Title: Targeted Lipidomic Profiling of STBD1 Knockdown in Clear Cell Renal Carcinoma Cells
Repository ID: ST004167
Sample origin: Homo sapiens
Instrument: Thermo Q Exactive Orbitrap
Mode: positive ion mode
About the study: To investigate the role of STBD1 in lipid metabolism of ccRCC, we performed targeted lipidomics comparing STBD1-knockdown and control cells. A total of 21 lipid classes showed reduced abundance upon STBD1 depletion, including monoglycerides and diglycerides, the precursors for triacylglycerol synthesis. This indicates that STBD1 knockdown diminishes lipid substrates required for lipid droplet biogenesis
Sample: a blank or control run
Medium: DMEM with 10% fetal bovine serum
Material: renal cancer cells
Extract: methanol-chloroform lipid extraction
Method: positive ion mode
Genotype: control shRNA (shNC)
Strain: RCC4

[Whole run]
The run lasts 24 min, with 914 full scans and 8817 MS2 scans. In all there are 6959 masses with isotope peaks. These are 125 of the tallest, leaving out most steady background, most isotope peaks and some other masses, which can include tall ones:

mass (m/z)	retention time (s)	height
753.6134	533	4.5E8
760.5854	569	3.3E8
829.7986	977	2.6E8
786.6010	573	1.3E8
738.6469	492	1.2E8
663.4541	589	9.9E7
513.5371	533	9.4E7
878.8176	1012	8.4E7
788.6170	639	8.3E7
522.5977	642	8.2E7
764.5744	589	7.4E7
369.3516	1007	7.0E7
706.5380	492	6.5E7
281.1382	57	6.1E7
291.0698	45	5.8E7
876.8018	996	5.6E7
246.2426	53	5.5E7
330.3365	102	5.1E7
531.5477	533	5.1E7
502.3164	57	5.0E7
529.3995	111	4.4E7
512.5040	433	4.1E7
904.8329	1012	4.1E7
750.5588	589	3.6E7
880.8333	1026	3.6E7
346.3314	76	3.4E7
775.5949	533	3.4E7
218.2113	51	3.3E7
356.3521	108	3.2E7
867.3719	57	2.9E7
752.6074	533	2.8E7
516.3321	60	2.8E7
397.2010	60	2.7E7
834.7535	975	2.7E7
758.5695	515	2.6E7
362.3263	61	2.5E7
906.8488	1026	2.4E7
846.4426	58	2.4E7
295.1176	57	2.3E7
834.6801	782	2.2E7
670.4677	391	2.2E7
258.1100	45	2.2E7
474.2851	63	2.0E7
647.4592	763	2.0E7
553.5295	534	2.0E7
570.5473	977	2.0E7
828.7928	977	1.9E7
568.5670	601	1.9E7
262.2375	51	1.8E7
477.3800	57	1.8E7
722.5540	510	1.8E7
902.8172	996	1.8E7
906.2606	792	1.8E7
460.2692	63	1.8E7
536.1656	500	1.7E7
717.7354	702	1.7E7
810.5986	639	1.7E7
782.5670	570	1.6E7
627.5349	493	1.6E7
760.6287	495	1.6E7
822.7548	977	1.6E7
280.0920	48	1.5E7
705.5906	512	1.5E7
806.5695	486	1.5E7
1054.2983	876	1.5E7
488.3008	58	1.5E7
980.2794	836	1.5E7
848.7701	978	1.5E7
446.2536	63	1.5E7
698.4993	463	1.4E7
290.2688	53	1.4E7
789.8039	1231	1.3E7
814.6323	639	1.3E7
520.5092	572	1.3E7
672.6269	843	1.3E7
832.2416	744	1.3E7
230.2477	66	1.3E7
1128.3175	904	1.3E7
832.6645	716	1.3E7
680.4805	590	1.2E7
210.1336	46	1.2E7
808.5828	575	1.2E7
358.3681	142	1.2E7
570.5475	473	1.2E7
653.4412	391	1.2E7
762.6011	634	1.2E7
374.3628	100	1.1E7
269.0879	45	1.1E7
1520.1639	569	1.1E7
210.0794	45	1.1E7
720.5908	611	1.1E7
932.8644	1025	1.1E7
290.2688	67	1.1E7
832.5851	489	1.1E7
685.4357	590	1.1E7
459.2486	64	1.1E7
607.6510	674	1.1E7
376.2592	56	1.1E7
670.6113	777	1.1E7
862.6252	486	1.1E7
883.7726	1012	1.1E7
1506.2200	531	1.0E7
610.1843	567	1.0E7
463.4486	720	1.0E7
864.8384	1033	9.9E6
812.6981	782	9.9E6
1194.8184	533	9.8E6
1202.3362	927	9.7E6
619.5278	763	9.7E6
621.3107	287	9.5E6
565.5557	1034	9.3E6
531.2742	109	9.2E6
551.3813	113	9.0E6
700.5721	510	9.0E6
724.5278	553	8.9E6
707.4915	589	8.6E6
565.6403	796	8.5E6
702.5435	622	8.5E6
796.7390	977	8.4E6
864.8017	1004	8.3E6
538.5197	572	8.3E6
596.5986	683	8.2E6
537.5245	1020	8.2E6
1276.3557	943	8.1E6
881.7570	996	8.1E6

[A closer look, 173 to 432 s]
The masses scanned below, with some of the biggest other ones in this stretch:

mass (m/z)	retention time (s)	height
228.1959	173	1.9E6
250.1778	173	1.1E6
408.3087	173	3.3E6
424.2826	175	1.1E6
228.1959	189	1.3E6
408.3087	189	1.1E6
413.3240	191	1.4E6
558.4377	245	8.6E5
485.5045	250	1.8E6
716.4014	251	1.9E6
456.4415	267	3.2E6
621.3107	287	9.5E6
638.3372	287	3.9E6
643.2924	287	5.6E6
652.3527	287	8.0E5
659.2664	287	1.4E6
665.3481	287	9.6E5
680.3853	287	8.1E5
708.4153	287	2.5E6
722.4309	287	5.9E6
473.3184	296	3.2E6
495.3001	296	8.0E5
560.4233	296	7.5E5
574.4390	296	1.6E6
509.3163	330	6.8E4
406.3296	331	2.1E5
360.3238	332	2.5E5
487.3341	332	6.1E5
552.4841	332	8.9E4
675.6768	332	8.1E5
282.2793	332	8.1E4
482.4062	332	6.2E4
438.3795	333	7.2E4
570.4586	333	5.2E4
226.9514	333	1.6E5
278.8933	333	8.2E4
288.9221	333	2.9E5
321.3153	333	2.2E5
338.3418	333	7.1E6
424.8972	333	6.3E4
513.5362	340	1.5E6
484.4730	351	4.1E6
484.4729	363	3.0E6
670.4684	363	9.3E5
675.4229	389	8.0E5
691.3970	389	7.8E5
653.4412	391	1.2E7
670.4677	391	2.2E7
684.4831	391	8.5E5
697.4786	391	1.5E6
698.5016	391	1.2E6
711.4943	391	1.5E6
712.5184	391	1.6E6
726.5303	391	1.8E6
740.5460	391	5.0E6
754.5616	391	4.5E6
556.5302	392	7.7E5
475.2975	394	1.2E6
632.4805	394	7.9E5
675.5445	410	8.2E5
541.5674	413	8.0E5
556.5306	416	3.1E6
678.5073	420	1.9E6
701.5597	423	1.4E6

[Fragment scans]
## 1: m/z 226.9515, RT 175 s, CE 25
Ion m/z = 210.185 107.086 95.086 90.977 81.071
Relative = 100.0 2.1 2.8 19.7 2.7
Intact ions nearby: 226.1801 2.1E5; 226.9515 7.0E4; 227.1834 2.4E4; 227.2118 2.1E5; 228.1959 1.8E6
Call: Likely salt cluster ion. This scan alone may not settle the call. The spectrum may be mixed.

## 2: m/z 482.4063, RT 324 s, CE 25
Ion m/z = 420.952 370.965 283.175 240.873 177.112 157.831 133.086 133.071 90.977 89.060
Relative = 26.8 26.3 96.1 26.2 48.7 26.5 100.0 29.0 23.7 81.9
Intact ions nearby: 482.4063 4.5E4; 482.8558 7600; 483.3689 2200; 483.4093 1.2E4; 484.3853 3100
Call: Ion formula C25H56NO7+; adduct and structure open. This scan alone may not settle the call.

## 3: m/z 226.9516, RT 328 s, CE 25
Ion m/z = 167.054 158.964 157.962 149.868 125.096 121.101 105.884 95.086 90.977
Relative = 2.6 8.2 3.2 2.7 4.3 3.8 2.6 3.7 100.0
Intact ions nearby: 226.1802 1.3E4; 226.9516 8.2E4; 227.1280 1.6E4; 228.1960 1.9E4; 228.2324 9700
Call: Likely salt cluster ion.

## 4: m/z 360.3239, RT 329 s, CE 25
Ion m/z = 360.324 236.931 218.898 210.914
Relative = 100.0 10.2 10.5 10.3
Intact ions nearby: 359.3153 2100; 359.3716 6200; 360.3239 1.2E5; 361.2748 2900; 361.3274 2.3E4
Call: Ion formula C22H43NNaO+; adduct and structure open. Another ion of the same compound would help confirm this.

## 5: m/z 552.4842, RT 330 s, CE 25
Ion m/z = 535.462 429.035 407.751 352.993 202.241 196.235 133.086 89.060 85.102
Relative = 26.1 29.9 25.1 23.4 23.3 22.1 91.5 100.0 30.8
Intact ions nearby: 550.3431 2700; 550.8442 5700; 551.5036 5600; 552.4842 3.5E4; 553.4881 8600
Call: Likely formula C30H62O7 ([M+NH4]+, ion C30H66NO7+).
Candidates for C30H62O7 [M+NH4]+, with the chance of each: 51% CCCCCCCCCCCCCCCCCCOCCOCCOCCOCCOCCOCCO | 49% other

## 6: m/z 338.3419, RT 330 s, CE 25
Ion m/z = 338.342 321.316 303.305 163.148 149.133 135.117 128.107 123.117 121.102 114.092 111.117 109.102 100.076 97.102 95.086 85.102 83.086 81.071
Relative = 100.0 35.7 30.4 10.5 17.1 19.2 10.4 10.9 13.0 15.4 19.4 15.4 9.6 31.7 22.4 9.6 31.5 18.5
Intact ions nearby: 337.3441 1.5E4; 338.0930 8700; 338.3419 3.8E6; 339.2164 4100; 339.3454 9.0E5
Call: Comes out with scan 4, and together they fit one molecule, C22H43NO, as [M+Na]+ there and [M+H]+ here. That would make the ion C22H44NO+.

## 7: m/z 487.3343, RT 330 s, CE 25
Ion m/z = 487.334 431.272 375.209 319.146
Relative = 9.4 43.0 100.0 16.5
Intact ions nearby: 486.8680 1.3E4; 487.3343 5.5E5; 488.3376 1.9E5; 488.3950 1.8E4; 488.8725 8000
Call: Likely formula C30H47O3P ([M+H]+, ion C30H48O3P+).

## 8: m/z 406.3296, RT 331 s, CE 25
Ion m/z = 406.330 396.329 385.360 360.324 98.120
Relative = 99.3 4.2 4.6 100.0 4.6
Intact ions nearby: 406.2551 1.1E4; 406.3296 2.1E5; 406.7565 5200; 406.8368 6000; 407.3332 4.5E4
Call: Ion formula probably C23H45NNaO3+. This scan alone may not settle the call.

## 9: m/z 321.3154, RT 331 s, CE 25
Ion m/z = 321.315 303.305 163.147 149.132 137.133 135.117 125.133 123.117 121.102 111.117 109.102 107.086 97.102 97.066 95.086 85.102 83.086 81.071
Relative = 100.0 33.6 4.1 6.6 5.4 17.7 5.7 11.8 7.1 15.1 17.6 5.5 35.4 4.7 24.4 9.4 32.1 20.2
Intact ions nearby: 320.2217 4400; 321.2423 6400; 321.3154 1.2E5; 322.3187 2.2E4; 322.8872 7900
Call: Peaks explained: 303.305 C22H39+, 135.117 C10H15+, 97.102 C7H13+, 95.086 C7H11+, 83.086 C6H11+, 81.071 C6H9+. Ion formula C22H41O+; adduct and structure open. May be an in-source fragment.

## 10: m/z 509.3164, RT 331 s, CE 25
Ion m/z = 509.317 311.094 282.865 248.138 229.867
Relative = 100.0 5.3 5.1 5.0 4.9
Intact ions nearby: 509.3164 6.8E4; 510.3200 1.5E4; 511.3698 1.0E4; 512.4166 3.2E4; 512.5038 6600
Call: Appears at about the same time as scan 7, and the two masses fit one molecule, C30H47O3P, as [M+H]+ there and [M+Na]+ here. The ion is then C30H47NaO3P+.

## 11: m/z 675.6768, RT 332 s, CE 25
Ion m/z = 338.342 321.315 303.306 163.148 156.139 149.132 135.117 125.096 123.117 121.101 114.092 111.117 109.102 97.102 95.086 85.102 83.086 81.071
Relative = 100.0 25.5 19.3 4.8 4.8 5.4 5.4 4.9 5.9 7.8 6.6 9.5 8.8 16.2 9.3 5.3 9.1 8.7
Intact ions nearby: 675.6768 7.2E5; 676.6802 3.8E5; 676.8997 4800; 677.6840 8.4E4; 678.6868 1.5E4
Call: Elutes with scan 4, and the two masses fit one molecule, C22H43NO, as [M+Na]+ there and [2M+H]+ here. So this ion is probably C44H87N2O2+.

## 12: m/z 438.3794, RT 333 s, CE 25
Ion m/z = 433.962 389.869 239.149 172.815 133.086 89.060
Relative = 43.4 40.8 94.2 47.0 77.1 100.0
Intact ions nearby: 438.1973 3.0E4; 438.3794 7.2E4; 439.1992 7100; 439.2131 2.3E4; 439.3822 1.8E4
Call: Ion formula probably C23H52NO6+. This scan alone may not settle the call.

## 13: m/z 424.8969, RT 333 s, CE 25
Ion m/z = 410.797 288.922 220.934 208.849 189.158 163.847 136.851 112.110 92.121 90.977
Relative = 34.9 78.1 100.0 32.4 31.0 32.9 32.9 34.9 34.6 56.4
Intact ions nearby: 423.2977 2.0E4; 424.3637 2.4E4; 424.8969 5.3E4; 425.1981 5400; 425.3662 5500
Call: Likely inorganic or metal-containing ion.

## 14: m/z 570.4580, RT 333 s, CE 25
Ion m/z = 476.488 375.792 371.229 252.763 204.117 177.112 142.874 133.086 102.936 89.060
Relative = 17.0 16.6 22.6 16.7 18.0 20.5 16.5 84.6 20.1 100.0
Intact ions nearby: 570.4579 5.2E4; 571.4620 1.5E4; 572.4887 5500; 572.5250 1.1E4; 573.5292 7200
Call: Likely formula C29H60O9 ([M+NH4]+, ion C29H64NO9+). This scan alone may not settle the call.
Candidates for C29H60O9 [M+NH4]+, with the chance of each: 29% CCCCCCCCCCCCCOCCOCCOCCOCCOCCOCCOCCOCCO | 4% CC(C)CCCCCCCCCCOCCOCCOCCOCCOCCOCCOCCOCCO | 3% CCCCCCCCCCCCOCC(C)OCCOCCOCCOCCOCCOCCOCCO | 64% other

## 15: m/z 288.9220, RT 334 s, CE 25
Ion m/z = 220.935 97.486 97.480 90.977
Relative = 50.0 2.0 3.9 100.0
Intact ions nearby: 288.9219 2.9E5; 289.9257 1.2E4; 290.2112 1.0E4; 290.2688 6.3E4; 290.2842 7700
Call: Likely inorganic or metal-containing ion. This scan alone may not settle the call.

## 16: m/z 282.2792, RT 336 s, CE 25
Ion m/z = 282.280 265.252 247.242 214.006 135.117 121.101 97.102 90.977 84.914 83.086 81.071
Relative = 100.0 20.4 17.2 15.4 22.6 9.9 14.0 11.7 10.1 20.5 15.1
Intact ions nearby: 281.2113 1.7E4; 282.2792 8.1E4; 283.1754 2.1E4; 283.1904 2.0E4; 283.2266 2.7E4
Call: Ion formula C18H36NO+; adduct and structure open.

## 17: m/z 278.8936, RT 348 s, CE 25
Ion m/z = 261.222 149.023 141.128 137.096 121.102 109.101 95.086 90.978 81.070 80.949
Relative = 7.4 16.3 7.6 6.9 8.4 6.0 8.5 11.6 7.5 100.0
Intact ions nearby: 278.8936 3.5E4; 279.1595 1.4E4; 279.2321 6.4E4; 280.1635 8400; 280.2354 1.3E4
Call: Likely inorganic or metal-containing ion. This scan alone may not settle the call. The spectrum may be mixed.

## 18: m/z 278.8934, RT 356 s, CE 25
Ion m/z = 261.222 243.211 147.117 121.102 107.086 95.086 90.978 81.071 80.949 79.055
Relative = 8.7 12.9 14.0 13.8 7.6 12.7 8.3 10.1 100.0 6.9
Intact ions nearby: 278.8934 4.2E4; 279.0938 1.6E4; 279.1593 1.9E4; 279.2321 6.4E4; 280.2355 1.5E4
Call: Likely inorganic or metal-containing ion. This scan alone may not settle the call. The spectrum may be mixed.

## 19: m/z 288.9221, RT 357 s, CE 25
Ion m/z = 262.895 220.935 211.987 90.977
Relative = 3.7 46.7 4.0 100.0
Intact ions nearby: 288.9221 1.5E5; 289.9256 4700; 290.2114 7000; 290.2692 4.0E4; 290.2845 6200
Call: Likely inorganic or metal-containing ion.

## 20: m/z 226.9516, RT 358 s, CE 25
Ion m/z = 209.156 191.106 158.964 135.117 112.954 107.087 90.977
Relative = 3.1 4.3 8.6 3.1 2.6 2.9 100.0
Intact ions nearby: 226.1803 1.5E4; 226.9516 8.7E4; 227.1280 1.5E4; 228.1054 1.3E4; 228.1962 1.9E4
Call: Likely salt cluster ion.

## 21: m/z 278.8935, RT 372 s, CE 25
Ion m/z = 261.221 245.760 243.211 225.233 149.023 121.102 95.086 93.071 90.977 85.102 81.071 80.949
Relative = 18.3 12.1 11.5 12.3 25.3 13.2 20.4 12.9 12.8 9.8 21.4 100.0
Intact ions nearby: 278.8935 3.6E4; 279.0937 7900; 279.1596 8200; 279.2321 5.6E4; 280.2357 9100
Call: Formula: undetermined. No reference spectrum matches. The spectrum may be mixed.

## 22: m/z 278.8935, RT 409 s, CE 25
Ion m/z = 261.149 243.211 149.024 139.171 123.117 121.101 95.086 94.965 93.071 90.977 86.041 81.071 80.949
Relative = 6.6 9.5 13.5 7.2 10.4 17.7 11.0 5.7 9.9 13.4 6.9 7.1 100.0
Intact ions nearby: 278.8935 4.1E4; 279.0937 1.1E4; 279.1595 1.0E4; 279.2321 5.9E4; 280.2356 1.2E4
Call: Formula: undetermined. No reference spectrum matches. The spectrum may be mixed.

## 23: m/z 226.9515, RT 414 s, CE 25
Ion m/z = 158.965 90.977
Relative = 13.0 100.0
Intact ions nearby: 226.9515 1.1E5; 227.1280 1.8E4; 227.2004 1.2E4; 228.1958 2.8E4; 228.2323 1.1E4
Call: Likely salt cluster ion.

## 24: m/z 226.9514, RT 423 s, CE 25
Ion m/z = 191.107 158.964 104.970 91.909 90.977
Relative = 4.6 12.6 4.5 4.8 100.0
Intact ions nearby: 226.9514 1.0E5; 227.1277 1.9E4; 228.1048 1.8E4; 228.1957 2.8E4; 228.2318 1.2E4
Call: Likely salt cluster ion.

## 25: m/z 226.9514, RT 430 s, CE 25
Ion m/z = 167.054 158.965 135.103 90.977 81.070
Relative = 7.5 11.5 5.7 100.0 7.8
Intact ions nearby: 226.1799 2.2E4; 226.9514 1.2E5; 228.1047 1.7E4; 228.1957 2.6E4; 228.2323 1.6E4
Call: Likely salt cluster ion.

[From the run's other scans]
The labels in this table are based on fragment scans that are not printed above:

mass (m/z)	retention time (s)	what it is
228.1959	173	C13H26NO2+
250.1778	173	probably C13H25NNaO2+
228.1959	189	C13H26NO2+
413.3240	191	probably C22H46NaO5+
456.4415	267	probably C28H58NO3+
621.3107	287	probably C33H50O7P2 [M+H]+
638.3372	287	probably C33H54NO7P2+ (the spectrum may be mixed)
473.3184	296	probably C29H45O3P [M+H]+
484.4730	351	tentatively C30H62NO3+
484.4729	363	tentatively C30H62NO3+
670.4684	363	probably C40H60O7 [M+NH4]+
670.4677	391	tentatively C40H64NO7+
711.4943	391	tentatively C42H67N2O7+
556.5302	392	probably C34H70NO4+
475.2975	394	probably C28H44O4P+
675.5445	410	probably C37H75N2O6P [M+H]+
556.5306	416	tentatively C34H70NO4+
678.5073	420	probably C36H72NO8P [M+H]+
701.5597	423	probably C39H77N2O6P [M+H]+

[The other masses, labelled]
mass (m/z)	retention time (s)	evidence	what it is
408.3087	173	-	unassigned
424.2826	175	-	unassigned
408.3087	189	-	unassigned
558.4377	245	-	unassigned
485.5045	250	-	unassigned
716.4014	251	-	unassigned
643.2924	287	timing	probably [M+Na]+ of the molecule that gives 621.3107 (C33H50O7P2)
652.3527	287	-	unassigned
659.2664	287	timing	probably [M+K]+ of the molecule that gives 621.3107 (C33H50O7P2)
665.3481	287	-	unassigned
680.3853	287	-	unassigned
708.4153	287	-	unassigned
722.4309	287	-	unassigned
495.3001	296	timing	probably [M+Na]+ of the molecule that gives 473.3184 (C29H45O3P)
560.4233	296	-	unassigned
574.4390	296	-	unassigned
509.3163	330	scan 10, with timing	probably [M+Na]+ of the molecule that gives 487.3341 (C30H47O3P)
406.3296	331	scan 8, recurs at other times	tentatively C23H45NNaO3+ (perhaps background, or a peak's tail)
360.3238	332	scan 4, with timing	probably [M+Na]+ of the molecule that gives 338.3418 (C22H43NO)
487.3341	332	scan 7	probably C30H47O3P [M+H]+
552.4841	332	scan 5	probably C30H62O7 [M+NH4]+
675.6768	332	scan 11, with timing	probably [2M+H]+ of the molecule that gives 338.3418 (C22H43NO)
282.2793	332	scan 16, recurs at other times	C18H36NO+ (perhaps background, or a peak's tail)
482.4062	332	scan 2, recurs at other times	probably C25H56NO7+ (perhaps background, or a peak's tail)
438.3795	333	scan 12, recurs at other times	tentatively C23H52NO6+ (perhaps background, or a peak's tail)
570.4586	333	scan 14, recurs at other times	probably C29H60O9 [M+NH4]+ (perhaps background, or a peak's tail)
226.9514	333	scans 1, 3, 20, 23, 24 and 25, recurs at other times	probably a salt cluster ion (perhaps background, or a peak's tail)
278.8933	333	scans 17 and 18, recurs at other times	probably an inorganic or metal-containing ion (perhaps background, or a peak's tail)
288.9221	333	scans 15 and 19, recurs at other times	probably an inorganic or metal-containing ion (perhaps background, or a peak's tail)
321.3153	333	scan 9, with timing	probably [M+H-NH3]+ of the molecule that gives 338.3418 (C22H43NO)
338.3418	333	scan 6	C22H44NO+, which with 360.3238, 675.6768 and 321.3153 fits [M+H]+ of C22H43NO
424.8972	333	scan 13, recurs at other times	probably an inorganic or metal-containing ion (perhaps background, or a peak's tail)
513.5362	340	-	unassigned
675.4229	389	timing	probably [M+Na]+ of the molecule that gives 670.4677 (tentatively C40H60O7)
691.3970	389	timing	probably [M+K]+ of the molecule that gives 670.4677 (tentatively C40H60O7)
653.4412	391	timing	probably [M+H]+ of the molecule that gives 670.4677 (tentatively C40H60O7)
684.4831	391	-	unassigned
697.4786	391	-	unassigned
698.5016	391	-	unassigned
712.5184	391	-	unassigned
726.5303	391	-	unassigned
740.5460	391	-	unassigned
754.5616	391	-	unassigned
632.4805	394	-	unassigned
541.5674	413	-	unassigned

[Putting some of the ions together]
- At 287 s, 3 masses probably come from one molecule, C33H50O7P2: 621.3107 [M+H]+, 643.2924 [M+Na]+ and 659.2664 [M+K]+.
- At 296 s, 2 masses probably come from one molecule, C29H45O3P: 473.3184 [M+H]+ and 495.3001 [M+Na]+.
- At 332 s, 2 masses probably come from one molecule, C30H47O3P: 487.3341 [M+H]+ and 509.3163 [M+Na]+.
- At 333 s, 4 masses probably come from one molecule, C22H43NO: 338.3418 [M+H]+, 360.3238 [M+Na]+, 675.6768 [2M+H]+ and 321.3153 [M+H-NH3]+.
- At 391 s, 4 masses probably come from one molecule, C40H60O7: 670.4677 [M+NH4]+, 653.4412 [M+H]+, 675.4229 [M+Na]+ and 691.3970 [M+K]+.